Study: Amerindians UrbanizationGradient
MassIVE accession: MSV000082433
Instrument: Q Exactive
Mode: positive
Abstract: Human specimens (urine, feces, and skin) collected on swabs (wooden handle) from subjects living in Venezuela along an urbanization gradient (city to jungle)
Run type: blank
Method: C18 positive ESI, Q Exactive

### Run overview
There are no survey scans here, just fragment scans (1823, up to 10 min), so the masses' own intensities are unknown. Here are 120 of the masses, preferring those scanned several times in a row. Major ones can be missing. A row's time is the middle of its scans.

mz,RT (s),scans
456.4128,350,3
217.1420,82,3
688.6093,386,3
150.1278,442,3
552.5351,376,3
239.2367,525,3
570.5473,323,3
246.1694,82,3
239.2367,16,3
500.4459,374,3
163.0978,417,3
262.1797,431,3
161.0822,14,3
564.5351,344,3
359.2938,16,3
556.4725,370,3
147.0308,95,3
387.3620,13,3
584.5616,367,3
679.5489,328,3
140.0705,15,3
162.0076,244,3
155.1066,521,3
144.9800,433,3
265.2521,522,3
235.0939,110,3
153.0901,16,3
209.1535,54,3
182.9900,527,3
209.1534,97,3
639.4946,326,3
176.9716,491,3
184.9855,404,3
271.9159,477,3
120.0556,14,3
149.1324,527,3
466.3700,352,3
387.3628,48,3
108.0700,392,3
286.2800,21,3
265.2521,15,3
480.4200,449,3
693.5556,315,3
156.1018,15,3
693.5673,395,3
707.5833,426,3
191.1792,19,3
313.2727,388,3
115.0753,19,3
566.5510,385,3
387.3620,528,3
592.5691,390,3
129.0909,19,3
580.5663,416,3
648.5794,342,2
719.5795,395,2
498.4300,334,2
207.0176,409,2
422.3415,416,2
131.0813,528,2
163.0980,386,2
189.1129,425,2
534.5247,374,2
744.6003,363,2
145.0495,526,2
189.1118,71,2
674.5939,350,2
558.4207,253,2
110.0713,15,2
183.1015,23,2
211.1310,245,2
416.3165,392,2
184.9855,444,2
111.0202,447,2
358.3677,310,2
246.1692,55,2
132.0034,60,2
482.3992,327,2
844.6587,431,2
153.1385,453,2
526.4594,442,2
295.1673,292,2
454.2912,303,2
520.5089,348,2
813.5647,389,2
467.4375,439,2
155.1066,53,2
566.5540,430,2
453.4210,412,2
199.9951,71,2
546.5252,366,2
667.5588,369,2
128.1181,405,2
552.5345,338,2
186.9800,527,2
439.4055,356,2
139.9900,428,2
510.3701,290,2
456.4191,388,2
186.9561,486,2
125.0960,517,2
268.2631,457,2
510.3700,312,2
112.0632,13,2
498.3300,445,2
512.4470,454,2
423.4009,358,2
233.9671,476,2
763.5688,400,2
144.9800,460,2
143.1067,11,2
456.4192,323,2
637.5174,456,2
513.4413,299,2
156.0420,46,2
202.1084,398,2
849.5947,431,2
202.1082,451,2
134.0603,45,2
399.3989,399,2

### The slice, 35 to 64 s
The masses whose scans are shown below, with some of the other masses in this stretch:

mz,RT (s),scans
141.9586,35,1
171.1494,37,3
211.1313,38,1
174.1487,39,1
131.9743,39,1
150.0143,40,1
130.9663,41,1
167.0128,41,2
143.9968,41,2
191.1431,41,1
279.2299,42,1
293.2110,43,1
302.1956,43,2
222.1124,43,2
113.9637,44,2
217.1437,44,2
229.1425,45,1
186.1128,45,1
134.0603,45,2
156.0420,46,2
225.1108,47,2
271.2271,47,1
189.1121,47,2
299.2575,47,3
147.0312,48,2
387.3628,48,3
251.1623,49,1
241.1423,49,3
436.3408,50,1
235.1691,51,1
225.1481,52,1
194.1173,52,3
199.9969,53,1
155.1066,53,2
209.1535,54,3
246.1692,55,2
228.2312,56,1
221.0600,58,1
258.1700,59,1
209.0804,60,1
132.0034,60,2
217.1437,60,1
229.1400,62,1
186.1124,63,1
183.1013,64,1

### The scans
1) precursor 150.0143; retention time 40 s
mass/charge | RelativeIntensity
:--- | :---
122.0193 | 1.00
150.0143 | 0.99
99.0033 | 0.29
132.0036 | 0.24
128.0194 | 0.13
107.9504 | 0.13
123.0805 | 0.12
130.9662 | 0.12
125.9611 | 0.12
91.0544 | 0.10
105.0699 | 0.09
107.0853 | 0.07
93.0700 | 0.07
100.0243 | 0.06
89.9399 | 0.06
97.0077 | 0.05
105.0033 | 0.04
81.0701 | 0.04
Neutral losses: H2O to 132.0036, CO to 122.0193. No confident formula. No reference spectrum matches.

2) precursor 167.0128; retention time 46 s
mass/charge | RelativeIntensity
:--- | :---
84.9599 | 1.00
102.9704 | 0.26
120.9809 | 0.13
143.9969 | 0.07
Likely inorganic or metal-containing ion.

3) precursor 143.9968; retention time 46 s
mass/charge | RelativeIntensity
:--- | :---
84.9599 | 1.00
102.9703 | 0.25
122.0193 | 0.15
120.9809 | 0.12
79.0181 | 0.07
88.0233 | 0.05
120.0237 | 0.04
Likely inorganic or metal-containing ion.

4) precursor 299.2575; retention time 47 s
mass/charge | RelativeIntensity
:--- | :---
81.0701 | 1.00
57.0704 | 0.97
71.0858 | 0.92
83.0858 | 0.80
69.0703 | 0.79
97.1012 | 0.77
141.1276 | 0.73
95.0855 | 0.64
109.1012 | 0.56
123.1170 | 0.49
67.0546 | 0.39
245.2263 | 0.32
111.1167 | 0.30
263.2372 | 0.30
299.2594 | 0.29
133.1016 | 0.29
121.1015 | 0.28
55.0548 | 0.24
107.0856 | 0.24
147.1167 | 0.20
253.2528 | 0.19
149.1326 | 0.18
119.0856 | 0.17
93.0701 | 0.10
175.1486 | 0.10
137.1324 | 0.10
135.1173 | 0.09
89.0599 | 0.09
Ion C18H35O3+, likely [M+H]+ of C18H34O3; structure open.
Structure candidates for C18H34O3 [M+H]+, most likely first: 9-Oxooctadecanoic acid, CCCCCCCCCC(=O)CCCCCCCC(=O)O, p=0.46; 10-Oxooctadecanoic acid, CCCCCCCCC(=O)CCCCCCCCC(=O)O, p=0.05; FA 18:1+1O, CCCCCCCCC1OC1CCCCCCCC(=O)O, p=0.04; none of these, p=0.45
Annotated peaks: m/z 55.0548 C4H7+; m/z 57.0704 C4H9+; m/z 67.0546 C5H7+; m/z 69.0703 C5H9+; m/z 71.0858 C5H11+; m/z 81.0701 C6H9+; m/z 83.0858 C6H11+; m/z 93.0701 C7H9+; m/z 95.0855 C7H11+; m/z 97.1012 C7H13+; m/z 107.0856 C8H11+; m/z 109.1012 C8H13+; m/z 111.1167 C8H15+; m/z 119.0856 C9H11+; m/z 121.1015 C9H13+; m/z 123.1170 C9H15+; m/z 133.1016 C10H13+; m/z 135.1173 C10H15+; m/z 137.1324 C10H17+; m/z 141.1276 C9H17O+; m/z 147.1167 C11H15+; m/z 149.1326 C11H17+; m/z 245.2263 C18H29+ loss of 3 H2O; m/z 253.2528 C17H33O+ loss of CH2O2; m/z 263.2372 C18H31O+ loss of 2 H2O; m/z 299.2594 C18H35O3+ precursor

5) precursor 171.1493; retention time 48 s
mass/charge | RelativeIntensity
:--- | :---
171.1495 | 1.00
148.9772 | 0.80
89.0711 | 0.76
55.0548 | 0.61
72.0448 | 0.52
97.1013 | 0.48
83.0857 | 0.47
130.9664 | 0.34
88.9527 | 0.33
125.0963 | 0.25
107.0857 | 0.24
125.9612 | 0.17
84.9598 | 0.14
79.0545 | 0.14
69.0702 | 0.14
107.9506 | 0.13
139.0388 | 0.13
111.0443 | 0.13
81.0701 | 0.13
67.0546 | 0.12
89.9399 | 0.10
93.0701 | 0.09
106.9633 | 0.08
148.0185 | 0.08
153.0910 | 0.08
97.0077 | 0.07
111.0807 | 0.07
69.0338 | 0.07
Ion C9H19N2O+, likely [M+H]+ of C9H18N2O; structure open.
Structure candidates for C9H18N2O [M+H]+, most likely first: 3-Cyclohexyl-1,1-dimethylurea, CN(C)C(=O)NC1CCCCC1, p=0.11; none of these, p=0.89
Annotated peaks: m/z 55.0548 C4H7+; m/z 67.0546 C5H7+; m/z 69.0338 C4H5O+; m/z 69.0702 C5H9+; m/z 72.0448 C3H6NO+ loss of C6H13N; m/z 79.0545 C6H7+; m/z 81.0701 C6H9+ loss of C3H10N2O; m/z 83.0857 C6H11+ loss of C3H8N2O; m/z 89.0711 C3H9N2O+ loss of C6H10; m/z 93.0701 C7H9+; m/z 97.1013 C7H13+ loss of C2H6N2O; m/z 107.0857 C8H11+; m/z 111.0807 C7H11O+ loss of C2H8N2; m/z 125.0963 C8H13O+ loss of CH6N2; m/z 171.1495 C9H19N2O+ precursor

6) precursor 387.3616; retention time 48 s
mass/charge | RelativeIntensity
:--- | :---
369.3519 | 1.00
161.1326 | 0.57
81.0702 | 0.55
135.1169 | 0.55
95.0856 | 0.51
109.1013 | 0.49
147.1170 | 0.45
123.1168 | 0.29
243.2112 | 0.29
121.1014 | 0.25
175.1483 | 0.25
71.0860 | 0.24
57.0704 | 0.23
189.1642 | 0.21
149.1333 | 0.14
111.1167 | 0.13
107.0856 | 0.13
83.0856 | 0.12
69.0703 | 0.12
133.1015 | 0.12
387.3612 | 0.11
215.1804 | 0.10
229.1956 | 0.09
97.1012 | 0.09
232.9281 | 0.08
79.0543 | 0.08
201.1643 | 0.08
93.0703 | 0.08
Ion C27H47O+, likely [M+H]+ of C27H46O; structure open.
Structure candidates for C27H46O [M+H]+, most likely first: Cholestan-3-One, CC(C)CCCC(C)C1CCC2C3CCC4CC(=O)CCC4(C)C3CCC12C, p=0.17; CC(C)CCCC(C)C1CCC2C3CCC4CC(O)CCC45CC35CCC12C, p=0.05; none of these, p=0.78
Annotated peaks: m/z 57.0704 C4H9+; m/z 69.0703 C5H9+; m/z 71.0860 C5H11+; m/z 79.0543 C6H7+; m/z 81.0702 C6H9+; m/z 83.0856 C6H11+; m/z 93.0703 C7H9+; m/z 95.0856 C7H11+; m/z 97.1012 C7H13+; m/z 107.0856 C8H11+; m/z 109.1013 C8H13+; m/z 111.1167 C8H15+; m/z 121.1014 C9H13+; m/z 123.1168 C9H15+; m/z 133.1015 C10H13+; m/z 135.1169 C10H15+; m/z 147.1170 C11H15+; m/z 149.1333 C11H17+; m/z 161.1326 C12H17+; m/z 175.1483 C13H19+; m/z 189.1642 C14H21+; m/z 201.1643 C15H21+; m/z 215.1804 C16H23+; m/z 229.1956 C17H25+; m/z 243.2112 C18H27+; m/z 369.3519 C27H45+ loss of H2O; m/z 387.3612 C27H47O+ precursor

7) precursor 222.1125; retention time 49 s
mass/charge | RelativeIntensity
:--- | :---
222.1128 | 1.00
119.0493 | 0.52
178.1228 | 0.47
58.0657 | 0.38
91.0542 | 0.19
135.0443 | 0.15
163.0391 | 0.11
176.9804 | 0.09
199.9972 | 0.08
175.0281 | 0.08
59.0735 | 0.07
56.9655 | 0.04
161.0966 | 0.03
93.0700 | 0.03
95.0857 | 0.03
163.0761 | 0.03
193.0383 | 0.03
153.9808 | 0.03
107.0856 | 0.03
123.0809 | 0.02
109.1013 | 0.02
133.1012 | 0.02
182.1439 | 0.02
Ion formula C12H16NO3+; adduct and structure open.
Structure candidates for C12H16NO3 [M]+, most likely first: C[N+](C)(C)CC(=O)c1ccc(C(=O)O)cc1 (in silico), p=0.10; C[N+](C)(C)C(C(=O)O)C(=O)c1ccccc1 (in silico), p=0.10; none of these, p=0.80
Annotated peaks: m/z 58.0657 C3H8N+; m/z 91.0542 C7H7+; m/z 93.0700 C7H9+; m/z 95.0857 C7H11+; m/z 107.0856 C8H11+; m/z 109.1013 C8H13+; m/z 119.0493 C8H7O+; m/z 123.0809 C8H11O+ loss of C4H5NO2; m/z 133.1012 C10H13+ loss of C2H3NO3; m/z 135.0443 C8H7O2+ loss of C4H9NO; m/z 161.0966 C11H13O+ loss of CH3NO2; m/z 163.0391 C9H7O3+ loss of C3H9N; m/z 163.0761 C10H11O2+ loss of C2H5NO; m/z 178.1228 C11H16NO+ loss of CO2; m/z 222.1128 C12H16NO3+ precursor

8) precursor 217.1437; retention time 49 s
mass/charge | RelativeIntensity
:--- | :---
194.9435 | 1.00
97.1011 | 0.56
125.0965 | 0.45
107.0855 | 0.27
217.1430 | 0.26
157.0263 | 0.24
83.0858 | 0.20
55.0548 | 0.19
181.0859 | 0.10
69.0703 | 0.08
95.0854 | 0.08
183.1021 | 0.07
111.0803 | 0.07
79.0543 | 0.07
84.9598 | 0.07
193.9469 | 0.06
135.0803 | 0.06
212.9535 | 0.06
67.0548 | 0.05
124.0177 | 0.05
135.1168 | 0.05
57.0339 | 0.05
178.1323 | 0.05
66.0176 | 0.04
Ion C11H21O4+, likely [M+H]+ of C11H20O4; structure open.
Structure candidates for C11H20O4 [M+H]+, most likely first: Dimethyl azelate, COC(=O)CCCCCCCC(=O)OC, p=0.11; azelaic acid monoethyl ester, CCOC(=O)CCCCCCCC(=O)O, p=0.11; none of these, p=0.78
Annotated peaks: m/z 55.0548 C4H7+; m/z 57.0339 C3H5O+; m/z 67.0548 C5H7+; m/z 69.0703 C5H9+; m/z 79.0543 C6H7+; m/z 83.0858 C6H11+; m/z 95.0854 C7H11+; m/z 97.1011 C7H13+; m/z 107.0855 C8H11+; m/z 111.0803 C7H11O+; m/z 125.0965 C8H13O+ loss of C3H8O3; m/z 135.0803 C9H11O+; m/z 135.1168 C10H15+; m/z 183.1021 C10H15O3+; m/z 217.1430 C11H21O4+ precursor

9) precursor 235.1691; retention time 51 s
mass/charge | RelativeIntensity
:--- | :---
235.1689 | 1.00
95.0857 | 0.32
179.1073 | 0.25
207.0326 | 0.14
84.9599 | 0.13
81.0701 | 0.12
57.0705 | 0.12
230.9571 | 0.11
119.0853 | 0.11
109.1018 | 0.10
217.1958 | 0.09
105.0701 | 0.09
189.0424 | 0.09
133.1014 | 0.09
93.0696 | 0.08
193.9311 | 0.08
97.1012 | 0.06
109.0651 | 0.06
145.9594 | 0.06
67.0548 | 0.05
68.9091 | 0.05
Ion formula C15H23O2+; adduct and structure open.
Annotated peaks: m/z 57.0705 C4H9+; m/z 67.0548 C5H7+; m/z 81.0701 C6H9+; m/z 93.0696 C7H9+; m/z 95.0857 C7H11+; m/z 97.1012 C7H13+; m/z 105.0701 C8H9+; m/z 109.0651 C7H9O+; m/z 109.1018 C8H13+; m/z 119.0853 C9H11+; m/z 133.1014 C10H13+; m/z 179.1073 C11H15O2+ loss of C4H8; m/z 235.1689 C15H23O2+ precursor

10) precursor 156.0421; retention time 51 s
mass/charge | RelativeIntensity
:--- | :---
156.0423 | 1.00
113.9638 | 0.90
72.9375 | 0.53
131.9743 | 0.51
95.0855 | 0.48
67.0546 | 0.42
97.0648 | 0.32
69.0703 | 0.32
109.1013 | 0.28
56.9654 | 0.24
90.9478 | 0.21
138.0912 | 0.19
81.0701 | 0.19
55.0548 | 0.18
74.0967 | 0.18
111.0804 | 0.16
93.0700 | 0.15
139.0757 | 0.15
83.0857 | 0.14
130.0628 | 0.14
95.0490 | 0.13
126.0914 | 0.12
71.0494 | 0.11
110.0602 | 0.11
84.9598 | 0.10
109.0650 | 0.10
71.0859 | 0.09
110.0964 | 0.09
Ion formula C8H7NNaO+; adduct and structure open. Another ion of the same compound would help confirm this. Some main peaks are unassigned, so the spectrum may be mixed.

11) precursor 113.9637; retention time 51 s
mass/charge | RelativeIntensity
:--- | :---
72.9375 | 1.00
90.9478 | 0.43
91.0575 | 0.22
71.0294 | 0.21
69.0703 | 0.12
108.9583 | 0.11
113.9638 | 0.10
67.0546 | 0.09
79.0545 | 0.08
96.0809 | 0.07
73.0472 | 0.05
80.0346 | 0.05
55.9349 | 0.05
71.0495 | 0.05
Reads as iron adduct ion (FeC2H4NO+).

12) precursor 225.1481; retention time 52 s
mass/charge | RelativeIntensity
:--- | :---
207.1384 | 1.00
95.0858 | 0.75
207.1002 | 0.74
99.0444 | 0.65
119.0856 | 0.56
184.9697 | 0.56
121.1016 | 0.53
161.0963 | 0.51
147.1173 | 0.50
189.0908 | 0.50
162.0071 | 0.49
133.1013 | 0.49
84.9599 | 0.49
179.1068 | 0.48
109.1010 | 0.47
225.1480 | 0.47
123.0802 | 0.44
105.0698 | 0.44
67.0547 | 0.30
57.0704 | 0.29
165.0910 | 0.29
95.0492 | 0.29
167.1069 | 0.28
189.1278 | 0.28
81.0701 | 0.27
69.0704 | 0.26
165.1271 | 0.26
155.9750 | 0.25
Ion C13H21O3+, likely [M+H]+ of C13H20O3; structure open.
Annotated peaks: m/z 57.0704 C4H9+; m/z 67.0547 C5H7+; m/z 69.0704 C5H9+; m/z 81.0701 C6H9+; m/z 95.0492 C6H7O+; m/z 95.0858 C7H11+; m/z 99.0444 C5H7O2+; m/z 105.0698 C8H9+; m/z 109.1010 C8H13+; m/z 119.0856 C9H11+; m/z 121.1016 C9H13+; m/z 123.0802 C8H11O+; m/z 133.1013 C10H13+ loss of C3H8O3; m/z 147.1173 C11H15+ loss of C2H6O3; m/z 161.0963 C11H13O+; m/z 165.0910 C10H13O2+ loss of C3H8O; m/z 165.1271 C11H17O+ loss of C2H4O2; m/z 167.1069 C10H15O2+ loss of C3H6O; m/z 179.1068 C11H15O2+ loss of C2H6O; m/z 189.1278 C13H17O+ loss of 2 H2O; m/z 207.1384 C13H19O2+ loss of H2O; m/z 225.1480 C13H21O3+ precursor

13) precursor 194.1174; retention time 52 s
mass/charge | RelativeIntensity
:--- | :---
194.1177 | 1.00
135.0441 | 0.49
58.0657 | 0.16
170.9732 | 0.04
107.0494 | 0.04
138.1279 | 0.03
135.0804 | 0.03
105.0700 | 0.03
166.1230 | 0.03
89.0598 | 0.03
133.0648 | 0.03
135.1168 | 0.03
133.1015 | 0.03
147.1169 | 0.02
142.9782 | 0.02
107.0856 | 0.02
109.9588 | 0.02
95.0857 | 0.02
Ion formula C11H16NO2+; adduct and structure open. A better scan would help confirm this.
Annotated peaks: m/z 95.0857 C7H11+ loss of C4H5NO2; m/z 105.0700 C8H9+ loss of C3H7NO2; m/z 107.0494 C7H7O+ loss of C4H9NO; m/z 107.0856 C8H11+ loss of C3H5NO2; m/z 133.0648 C9H9O+ loss of C2H7NO; m/z 133.1015 C10H13+ loss of CH3NO2; m/z 135.0441 C8H7O2+ loss of C3H9N; m/z 135.0804 C9H11O+ loss of C2H5NO; m/z 135.1168 C10H15+ loss of CHNO2; m/z 166.1230 C10H16NO+ loss of CO; m/z 194.1177 C11H16NO2+ precursor

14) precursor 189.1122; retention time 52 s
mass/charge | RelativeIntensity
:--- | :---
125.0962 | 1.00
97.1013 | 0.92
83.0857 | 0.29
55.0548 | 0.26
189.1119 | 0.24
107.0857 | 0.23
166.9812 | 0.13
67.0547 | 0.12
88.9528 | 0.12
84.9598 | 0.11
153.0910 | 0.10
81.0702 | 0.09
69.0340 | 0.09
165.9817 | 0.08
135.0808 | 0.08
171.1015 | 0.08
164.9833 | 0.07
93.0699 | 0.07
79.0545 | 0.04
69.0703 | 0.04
Ion formula C9H17O4+; adduct and structure open.
Annotated peaks: m/z 55.0548 C4H7+; m/z 67.0547 C5H7+; m/z 69.0340 C4H5O+; m/z 69.0703 C5H9+; m/z 79.0545 C6H7+; m/z 81.0702 C6H9+; m/z 83.0857 C6H11+; m/z 93.0699 C7H9+; m/z 97.1013 C7H13+ loss of C2H4O4; m/z 107.0857 C8H11+; m/z 125.0962 C8H13O+ loss of CH2O2 + H2O; m/z 135.0808 C9H11O+ loss of 3 H2O; m/z 153.0910 C9H13O2+ loss of 2 H2O; m/z 171.1015 C9H15O3+ loss of H2O; m/z 189.1119 C9H17O4+ precursor

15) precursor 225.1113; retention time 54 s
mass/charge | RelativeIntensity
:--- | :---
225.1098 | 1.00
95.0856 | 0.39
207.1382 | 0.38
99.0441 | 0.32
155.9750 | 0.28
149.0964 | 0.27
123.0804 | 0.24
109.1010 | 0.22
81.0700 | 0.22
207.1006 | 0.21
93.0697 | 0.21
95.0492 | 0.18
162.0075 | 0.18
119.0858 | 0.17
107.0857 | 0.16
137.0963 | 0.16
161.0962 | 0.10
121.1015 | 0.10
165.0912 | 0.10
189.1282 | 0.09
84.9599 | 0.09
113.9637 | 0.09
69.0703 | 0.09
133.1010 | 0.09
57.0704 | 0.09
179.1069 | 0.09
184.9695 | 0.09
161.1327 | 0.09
Neutral losses: H2O to 207.1006, C2H4O2 to 165.0912, CH2O2 + H2O to 161.0962, C5H8O4 to 93.0697. Small ions: 149.0964 C10H13O+, 133.1010 C10H13+, 121.1015 C9H13+, 119.0858 C9H11+, 109.1010 C8H13+, 107.0857 C8H11+, 95.0856 C7H11+, 93.0697 C7H9+, 81.0700 C6H9+, 69.0703 C5H9+, 57.0704 C4H9+. No confident formula. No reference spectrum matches.

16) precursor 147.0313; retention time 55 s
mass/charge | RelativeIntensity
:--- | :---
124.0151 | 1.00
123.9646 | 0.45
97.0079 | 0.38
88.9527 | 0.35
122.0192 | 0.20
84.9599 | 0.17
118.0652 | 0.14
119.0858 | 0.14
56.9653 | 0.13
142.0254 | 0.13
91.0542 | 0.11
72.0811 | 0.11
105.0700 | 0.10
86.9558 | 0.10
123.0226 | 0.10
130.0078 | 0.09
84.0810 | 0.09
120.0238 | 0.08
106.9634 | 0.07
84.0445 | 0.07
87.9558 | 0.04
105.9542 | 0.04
Small ions: 84.0445 C4H6NO+. No confident formula. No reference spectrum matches.

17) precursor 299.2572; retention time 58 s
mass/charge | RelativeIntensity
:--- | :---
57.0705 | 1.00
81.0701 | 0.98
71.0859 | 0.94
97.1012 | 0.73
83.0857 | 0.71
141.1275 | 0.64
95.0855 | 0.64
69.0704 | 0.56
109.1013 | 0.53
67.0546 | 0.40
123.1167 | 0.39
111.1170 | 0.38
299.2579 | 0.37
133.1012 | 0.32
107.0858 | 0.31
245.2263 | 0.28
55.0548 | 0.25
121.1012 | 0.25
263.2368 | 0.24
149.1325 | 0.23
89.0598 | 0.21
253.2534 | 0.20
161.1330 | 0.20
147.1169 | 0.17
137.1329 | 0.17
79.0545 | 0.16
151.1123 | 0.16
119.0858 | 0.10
Ion formula C18H35O3+; adduct and structure open. Likely class: Fatty Acyls.
Annotated peaks: m/z 55.0548 C4H7+; m/z 57.0705 C4H9+; m/z 67.0546 C5H7+; m/z 69.0704 C5H9+; m/z 71.0859 C5H11+; m/z 79.0545 C6H7+; m/z 81.0701 C6H9+; m/z 83.0857 C6H11+; m/z 95.0855 C7H11+; m/z 97.1012 C7H13+; m/z 107.0858 C8H11+; m/z 109.1013 C8H13+; m/z 111.1170 C8H15+; m/z 119.0858 C9H11+; m/z 121.1012 C9H13+; m/z 123.1167 C9H15+; m/z 133.1012 C10H13+; m/z 137.1329 C10H17+; m/z 141.1275 C9H17O+; m/z 147.1169 C11H15+; m/z 149.1325 C11H17+; m/z 151.1123 C10H15O+; m/z 161.1330 C12H17+; m/z 245.2263 C18H29+ loss of 3 H2O; m/z 253.2534 C17H33O+ loss of CH2O2; m/z 263.2368 C18H31O+ loss of 2 H2O; m/z 299.2579 C18H35O3+ precursor

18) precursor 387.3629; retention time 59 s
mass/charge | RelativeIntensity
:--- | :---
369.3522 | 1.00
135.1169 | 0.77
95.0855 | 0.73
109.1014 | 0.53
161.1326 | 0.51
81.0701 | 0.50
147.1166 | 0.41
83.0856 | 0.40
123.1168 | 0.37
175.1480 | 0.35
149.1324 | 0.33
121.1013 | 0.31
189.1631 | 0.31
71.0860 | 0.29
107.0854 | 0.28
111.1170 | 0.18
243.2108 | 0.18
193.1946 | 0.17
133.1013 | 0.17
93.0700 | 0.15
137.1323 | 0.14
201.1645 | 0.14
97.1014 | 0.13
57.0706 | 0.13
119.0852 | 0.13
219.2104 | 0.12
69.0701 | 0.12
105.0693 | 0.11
Ion C27H47O+, likely [M+H]+ of C27H46O; structure open. Likely class: Steroids and steroid derivatives.
Structure candidates for C27H46O [M+H]+, most likely first: Cholestan-3-One, CC(C)CCCC(C)C1CCC2C3CCC4CC(=O)CCC4(C)C3CCC12C, p=0.17; CC(C)CCCC(C)C1CCC2C3CCC4CC(O)CCC45CC35CCC12C, p=0.05; none of these, p=0.78
Annotated peaks: m/z 57.0706 C4H9+; m/z 69.0701 C5H9+; m/z 71.0860 C5H11+; m/z 81.0701 C6H9+; m/z 83.0856 C6H11+; m/z 93.0700 C7H9+; m/z 95.0855 C7H11+; m/z 97.1014 C7H13+; m/z 105.0693 C8H9+; m/z 107.0854 C8H11+; m/z 109.1014 C8H13+; m/z 111.1170 C8H15+; m/z 119.0852 C9H11+; m/z 121.1013 C9H13+; m/z 123.1168 C9H15+; m/z 133.1013 C10H13+; m/z 135.1169 C10H15+; m/z 137.1323 C10H17+; m/z 147.1166 C11H15+; m/z 149.1324 C11H17+; m/z 161.1326 C12H17+; m/z 175.1480 C13H19+; m/z 189.1631 C14H21+; m/z 193.1946 C14H25+; m/z 201.1645 C15H21+; m/z 219.2104 C16H27+; m/z 243.2108 C18H27+; m/z 369.3522 C27H45+ loss of H2O

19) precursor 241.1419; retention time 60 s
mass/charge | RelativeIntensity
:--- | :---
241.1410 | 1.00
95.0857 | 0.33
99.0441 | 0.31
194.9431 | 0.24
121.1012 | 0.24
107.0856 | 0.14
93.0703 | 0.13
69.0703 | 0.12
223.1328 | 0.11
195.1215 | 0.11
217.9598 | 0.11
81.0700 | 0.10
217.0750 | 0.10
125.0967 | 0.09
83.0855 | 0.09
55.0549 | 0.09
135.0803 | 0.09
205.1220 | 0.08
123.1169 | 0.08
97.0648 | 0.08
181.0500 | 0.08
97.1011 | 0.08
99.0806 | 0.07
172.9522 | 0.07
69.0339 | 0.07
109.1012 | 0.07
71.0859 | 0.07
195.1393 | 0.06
Neutral losses: H2O to 223.1328, 2 H2O to 205.1220, C5H8O4 to 109.1012. Small ions: 123.1169 C9H15+, 121.1012 C9H13+, 109.1012 C8H13+, 107.0856 C8H11+, 97.1011 C7H13+, 95.0857 C7H11+, 93.0703 C7H9+, 83.0855 C6H11+, 81.0700 C6H9+, 71.0859 C5H11+, 69.0703 C5H9+, 69.0339 C4H5O+, 55.0549 C4H7+. No confident formula. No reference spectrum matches.

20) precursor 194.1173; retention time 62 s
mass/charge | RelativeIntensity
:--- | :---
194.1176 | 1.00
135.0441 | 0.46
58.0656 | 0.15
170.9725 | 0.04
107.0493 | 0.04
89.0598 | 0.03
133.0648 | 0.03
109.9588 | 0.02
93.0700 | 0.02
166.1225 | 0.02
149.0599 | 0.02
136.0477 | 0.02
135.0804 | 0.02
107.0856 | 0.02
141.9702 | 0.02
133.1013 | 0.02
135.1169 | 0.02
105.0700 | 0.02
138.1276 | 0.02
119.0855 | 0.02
Ion formula C11H16NO2+; adduct and structure open.
Annotated peaks: m/z 58.0656 C3H8N+; m/z 93.0700 C7H9+; m/z 105.0700 C8H9+ loss of C3H7NO2; m/z 107.0493 C7H7O+ loss of C4H9NO; m/z 107.0856 C8H11+ loss of C3H5NO2; m/z 119.0855 C9H11+ loss of C2H5NO2; m/z 133.0648 C9H9O+ loss of C2H7NO; m/z 133.1013 C10H13+ loss of CH3NO2; m/z 135.0441 C8H7O2+ loss of C3H9N; m/z 135.0804 C9H11O+ loss of C2H5NO; m/z 135.1169 C10H15+ loss of CHNO2; m/z 138.1276 C9H16N+ loss of C2O2; m/z 149.0599 C9H9O2+ loss of C2H7N; m/z 166.1225 C10H16NO+ loss of CO; m/z 194.1176 C11H16NO2+ precursor

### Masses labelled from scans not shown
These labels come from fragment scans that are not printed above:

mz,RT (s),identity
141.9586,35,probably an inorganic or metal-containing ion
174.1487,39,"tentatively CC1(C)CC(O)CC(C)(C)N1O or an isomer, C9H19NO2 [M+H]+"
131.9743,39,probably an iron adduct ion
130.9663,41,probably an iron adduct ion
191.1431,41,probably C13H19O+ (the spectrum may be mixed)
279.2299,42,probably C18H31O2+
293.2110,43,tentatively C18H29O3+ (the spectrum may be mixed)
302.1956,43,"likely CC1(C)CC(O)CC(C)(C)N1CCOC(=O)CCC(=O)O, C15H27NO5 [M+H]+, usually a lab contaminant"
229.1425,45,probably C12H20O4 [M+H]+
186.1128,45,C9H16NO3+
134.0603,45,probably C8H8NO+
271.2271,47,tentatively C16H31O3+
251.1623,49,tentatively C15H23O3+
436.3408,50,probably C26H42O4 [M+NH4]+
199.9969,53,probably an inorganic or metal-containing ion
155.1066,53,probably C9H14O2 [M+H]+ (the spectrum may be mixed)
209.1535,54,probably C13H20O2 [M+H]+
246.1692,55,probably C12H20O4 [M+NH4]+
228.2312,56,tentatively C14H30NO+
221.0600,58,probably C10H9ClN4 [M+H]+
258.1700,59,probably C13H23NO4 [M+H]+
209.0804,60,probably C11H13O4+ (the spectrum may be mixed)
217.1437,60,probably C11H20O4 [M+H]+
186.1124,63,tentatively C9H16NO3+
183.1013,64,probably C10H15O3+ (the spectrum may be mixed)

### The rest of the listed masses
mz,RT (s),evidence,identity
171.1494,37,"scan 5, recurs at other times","probably C9H18N2O [M+H]+ (perhaps background, or a peak's tail)"
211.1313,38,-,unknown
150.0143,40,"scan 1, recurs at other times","unknown (perhaps background, or a peak's tail)"
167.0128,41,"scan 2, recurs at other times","probably an inorganic or metal-containing ion (perhaps background, or a peak's tail)"
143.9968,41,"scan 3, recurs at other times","probably an inorganic or metal-containing ion (perhaps background, or a peak's tail)"
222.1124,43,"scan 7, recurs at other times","C12H16NO3+ (perhaps background, or a peak's tail)"
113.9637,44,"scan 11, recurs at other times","probably an iron adduct ion (perhaps background, or a peak's tail)"
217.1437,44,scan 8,probably C11H20O4 [M+H]+
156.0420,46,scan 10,probably C8H7NNaO+ (the spectrum may be mixed)
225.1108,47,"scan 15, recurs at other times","unknown (perhaps background, or a peak's tail)"
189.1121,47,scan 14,C9H17O4+
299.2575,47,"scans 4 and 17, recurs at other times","probably C18H34O3 [M+H]+ (perhaps background, or a peak's tail)"
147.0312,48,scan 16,unknown
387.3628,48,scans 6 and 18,probably C27H46O [M+H]+
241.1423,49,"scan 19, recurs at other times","unknown (perhaps background, or a peak's tail)"
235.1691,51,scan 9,C15H23O2+
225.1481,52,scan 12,probably C13H20O3 [M+H]+
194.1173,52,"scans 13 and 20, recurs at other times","probably C11H16NO2+ (perhaps background, or a peak's tail)"
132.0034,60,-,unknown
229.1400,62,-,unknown